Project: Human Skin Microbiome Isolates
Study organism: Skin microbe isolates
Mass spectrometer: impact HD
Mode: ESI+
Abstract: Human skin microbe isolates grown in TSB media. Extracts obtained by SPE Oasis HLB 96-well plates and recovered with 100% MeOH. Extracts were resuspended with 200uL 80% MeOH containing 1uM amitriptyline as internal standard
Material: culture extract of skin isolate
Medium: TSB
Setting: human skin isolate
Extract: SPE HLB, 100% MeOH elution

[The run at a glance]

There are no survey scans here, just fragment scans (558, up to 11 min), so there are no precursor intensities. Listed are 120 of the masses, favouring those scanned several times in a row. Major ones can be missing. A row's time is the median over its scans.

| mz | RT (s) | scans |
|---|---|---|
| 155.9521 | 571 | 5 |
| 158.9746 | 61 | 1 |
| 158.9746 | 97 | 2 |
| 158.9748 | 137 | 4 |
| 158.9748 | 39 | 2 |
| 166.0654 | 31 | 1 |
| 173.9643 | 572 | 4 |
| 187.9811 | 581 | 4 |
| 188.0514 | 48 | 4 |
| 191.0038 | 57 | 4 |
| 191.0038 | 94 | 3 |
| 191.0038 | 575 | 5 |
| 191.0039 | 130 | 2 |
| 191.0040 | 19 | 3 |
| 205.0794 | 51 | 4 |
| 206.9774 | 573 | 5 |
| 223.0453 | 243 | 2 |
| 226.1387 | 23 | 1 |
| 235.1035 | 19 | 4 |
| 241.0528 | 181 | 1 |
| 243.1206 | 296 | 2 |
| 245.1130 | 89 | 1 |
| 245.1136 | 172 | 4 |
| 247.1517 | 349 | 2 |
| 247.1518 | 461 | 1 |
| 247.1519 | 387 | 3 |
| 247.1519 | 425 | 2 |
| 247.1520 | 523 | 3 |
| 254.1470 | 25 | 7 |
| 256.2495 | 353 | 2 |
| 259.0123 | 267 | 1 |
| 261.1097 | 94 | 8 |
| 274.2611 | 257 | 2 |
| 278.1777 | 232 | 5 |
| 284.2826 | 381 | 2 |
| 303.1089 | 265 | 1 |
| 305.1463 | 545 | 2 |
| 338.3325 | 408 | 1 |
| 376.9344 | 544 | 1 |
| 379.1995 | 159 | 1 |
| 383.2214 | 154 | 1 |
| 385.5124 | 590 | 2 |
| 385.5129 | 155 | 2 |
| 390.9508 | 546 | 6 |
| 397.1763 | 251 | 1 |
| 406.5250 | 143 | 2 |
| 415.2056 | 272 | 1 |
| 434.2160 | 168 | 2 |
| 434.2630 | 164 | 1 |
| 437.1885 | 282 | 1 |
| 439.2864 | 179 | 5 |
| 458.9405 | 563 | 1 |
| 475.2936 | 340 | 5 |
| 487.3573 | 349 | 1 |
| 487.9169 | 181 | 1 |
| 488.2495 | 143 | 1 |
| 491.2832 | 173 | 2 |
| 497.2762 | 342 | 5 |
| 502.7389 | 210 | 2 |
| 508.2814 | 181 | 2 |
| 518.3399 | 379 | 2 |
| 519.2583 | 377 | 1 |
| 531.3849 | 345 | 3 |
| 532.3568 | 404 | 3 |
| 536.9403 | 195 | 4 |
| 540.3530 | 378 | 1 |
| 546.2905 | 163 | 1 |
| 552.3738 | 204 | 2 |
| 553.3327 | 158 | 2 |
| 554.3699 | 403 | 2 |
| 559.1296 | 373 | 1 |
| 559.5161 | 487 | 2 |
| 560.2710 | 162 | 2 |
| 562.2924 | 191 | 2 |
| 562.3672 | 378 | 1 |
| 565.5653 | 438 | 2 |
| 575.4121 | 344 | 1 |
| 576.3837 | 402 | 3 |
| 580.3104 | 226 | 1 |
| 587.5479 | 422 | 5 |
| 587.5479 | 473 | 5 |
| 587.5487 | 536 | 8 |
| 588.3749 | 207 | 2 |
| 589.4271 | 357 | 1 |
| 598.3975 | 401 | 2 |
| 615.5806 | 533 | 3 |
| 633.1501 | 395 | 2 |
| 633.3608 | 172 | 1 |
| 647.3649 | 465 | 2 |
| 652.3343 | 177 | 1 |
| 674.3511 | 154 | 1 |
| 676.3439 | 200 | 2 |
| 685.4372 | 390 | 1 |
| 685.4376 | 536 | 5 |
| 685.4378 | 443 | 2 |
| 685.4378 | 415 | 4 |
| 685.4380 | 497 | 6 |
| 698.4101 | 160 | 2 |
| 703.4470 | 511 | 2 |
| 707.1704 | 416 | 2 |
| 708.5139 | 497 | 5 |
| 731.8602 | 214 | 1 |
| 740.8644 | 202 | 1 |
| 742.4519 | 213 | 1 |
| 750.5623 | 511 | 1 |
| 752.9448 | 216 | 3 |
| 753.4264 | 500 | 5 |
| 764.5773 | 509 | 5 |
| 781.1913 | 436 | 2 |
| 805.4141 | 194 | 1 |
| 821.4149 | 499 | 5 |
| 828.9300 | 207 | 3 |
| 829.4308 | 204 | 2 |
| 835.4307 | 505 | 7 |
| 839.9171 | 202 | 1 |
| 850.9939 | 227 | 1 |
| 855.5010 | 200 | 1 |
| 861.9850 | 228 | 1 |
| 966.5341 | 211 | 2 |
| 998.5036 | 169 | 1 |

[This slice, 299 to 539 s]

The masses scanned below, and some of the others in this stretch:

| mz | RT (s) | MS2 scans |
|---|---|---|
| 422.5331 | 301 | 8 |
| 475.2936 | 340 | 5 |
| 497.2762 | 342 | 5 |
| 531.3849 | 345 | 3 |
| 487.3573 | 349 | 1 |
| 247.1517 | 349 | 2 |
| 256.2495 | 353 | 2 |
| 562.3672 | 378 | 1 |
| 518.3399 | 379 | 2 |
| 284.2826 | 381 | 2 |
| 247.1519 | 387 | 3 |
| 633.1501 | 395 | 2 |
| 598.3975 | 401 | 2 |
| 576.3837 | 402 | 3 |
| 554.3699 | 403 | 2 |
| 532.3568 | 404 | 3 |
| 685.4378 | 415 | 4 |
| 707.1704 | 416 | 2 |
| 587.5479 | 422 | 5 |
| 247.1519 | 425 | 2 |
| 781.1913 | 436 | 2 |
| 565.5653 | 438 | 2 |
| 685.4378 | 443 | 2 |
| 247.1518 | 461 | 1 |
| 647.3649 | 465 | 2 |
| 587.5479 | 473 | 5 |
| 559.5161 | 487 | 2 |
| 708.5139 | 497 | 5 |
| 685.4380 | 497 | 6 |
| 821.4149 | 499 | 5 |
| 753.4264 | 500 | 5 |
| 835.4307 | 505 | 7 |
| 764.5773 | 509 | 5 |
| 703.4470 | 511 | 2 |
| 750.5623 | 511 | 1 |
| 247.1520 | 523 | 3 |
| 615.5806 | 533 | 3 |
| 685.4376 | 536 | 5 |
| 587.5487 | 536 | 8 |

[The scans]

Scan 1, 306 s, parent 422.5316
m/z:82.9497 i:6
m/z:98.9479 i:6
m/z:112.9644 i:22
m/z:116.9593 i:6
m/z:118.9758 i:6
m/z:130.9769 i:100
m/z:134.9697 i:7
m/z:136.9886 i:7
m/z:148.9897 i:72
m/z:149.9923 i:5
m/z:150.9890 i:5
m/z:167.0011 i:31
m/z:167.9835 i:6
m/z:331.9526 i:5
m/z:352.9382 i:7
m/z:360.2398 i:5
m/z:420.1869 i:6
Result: Likely inorganic or metal-containing ion. Estimated probability 0.80.

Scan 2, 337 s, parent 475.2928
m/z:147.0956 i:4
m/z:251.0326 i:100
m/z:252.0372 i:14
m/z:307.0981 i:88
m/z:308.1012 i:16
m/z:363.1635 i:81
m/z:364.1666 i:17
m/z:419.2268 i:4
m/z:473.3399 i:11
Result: Tentative composition C26H35N8O+. Another ion of the same compound would help confirm this. Some main peaks are unassigned, so the spectrum may be mixed.

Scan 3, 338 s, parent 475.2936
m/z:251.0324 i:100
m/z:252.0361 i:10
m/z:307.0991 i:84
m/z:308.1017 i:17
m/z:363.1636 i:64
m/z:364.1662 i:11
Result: Tentative composition C26H35N8O+. Another ion of the same compound would help confirm this. Some main peaks are unassigned, so the spectrum may be mixed.

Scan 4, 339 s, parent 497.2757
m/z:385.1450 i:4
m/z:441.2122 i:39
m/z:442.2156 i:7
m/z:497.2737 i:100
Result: Losses from the precursor: C4H8 to 441.2122. Tentative composition C26H34N8NaO+. A better scan would help confirm this. Estimated probability 0.78.

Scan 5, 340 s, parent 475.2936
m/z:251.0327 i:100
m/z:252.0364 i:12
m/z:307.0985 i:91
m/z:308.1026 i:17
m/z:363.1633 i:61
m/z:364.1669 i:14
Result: Tentative composition C26H35N8O+. Another ion of the same compound would help confirm this. Some main peaks are unassigned, so the spectrum may be mixed.

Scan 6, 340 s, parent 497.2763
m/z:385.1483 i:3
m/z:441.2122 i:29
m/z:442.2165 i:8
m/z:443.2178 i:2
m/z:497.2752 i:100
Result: Losses from the precursor: C4H8 to 441.2122. Tentative composition C26H34N8NaO+. A better scan would help confirm this. Estimated probability 0.78.

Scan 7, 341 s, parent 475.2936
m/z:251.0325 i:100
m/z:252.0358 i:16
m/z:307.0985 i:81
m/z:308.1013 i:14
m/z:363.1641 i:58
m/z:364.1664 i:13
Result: Tentative composition C26H35N8O+. Another ion of the same compound would help confirm this. Some main peaks are unassigned, so the spectrum may be mixed.

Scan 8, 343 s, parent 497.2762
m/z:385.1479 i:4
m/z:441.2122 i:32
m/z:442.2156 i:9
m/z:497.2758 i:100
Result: Losses from the precursor: C4H8 to 441.2122. Tentative composition C26H34N8NaO+. A better scan would help confirm this. Estimated probability 0.78.

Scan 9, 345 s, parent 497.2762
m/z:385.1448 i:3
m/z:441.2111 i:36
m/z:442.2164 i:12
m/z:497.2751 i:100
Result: Tentative composition C26H34N8NaO+. A better scan would help confirm this. Estimated probability 0.78.

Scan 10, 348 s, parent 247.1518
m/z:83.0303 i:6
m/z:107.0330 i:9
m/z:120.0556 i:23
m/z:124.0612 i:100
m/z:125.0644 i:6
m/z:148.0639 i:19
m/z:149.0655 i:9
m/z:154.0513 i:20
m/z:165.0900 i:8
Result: No formula scored well. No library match.

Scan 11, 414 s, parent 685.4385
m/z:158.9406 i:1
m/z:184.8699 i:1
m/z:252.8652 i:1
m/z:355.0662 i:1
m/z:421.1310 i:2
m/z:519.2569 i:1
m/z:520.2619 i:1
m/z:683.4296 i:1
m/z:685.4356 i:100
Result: Ion formula C42H63NaO4P+; adduct and structure open. Another ion of the same compound would help confirm this.

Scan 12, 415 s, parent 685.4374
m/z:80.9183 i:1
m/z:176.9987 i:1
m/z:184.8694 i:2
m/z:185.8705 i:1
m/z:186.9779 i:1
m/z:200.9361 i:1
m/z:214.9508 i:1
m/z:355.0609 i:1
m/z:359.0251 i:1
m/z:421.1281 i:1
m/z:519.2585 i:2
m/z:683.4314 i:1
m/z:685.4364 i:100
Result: Ion formula C42H63NaO4P+; adduct and structure open. Another ion of the same compound would help confirm this.

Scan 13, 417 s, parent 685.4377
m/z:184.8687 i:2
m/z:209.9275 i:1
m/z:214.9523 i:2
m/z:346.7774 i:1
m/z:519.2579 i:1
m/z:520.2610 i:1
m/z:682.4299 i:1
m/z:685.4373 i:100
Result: Ion formula C42H63NaO4P+; adduct and structure open. Another ion of the same compound would help confirm this.

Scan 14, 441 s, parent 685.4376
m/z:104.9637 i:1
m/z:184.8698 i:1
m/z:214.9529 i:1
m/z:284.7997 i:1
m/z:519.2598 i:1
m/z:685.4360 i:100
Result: Ion formula C42H63NaO4P+; adduct and structure open. Another ion of the same compound would help confirm this.

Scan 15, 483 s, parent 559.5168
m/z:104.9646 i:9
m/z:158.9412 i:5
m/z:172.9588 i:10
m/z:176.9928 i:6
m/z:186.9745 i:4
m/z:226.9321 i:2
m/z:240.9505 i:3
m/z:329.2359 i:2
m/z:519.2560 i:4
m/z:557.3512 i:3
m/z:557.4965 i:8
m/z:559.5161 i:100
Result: Likely inorganic or metal-containing ion. Estimated probability 0.80.

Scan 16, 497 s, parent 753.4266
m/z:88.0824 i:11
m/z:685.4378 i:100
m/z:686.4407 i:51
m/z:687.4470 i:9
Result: Tentative formulas, best first: C40H67O9P2+, score 0.09. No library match.

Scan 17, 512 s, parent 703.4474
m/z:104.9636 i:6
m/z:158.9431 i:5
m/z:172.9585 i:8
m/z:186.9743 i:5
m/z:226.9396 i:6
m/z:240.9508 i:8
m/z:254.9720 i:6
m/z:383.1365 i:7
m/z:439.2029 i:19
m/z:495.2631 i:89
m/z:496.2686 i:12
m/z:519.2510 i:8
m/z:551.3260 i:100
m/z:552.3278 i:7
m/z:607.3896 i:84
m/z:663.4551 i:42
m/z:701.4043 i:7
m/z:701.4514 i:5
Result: Tentative composition C42H65NaO5P+. Estimated probability 0.87.

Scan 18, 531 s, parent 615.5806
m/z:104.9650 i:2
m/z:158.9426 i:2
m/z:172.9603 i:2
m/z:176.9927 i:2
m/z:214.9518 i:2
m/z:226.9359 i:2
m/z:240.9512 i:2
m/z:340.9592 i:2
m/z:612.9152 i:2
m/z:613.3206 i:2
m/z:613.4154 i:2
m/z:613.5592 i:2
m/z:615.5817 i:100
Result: Likely inorganic or metal-containing ion. Estimated probability 0.65.

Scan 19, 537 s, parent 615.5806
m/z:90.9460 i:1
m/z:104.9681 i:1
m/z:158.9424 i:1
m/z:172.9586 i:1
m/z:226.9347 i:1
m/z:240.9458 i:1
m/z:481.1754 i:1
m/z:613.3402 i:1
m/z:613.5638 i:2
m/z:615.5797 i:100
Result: Likely inorganic or metal-containing ion. Estimated probability 0.80.

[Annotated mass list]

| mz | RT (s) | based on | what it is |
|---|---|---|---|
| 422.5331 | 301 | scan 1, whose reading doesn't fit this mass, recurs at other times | unassigned (perhaps background, or a peak's tail) |
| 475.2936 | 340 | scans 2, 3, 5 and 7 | tentatively C26H35N8O+ (the spectrum may be mixed) |
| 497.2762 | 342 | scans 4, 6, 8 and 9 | tentatively C26H34N8NaO+ |
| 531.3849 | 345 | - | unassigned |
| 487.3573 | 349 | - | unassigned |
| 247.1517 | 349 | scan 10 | unassigned |
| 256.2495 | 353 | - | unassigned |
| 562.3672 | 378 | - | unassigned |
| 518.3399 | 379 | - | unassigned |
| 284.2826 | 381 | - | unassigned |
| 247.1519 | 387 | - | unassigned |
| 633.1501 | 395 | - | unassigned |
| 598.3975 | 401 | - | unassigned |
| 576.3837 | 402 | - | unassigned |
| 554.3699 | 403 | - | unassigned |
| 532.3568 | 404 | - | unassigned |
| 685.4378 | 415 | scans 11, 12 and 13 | probably C42H63NaO4P+ |
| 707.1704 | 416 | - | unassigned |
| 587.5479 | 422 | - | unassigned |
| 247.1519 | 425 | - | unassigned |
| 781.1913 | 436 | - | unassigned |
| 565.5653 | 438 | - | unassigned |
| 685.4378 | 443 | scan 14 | probably C42H63NaO4P+ |
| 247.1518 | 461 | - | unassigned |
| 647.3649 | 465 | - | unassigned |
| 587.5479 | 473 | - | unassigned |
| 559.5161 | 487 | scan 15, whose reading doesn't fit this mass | unassigned |
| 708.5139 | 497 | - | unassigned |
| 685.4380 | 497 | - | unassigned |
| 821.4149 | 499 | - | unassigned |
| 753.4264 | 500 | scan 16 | unassigned |
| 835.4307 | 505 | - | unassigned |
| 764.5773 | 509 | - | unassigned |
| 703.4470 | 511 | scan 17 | tentatively C42H65NaO5P+ |
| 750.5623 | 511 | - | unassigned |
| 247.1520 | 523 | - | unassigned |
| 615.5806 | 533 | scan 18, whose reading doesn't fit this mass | unassigned |
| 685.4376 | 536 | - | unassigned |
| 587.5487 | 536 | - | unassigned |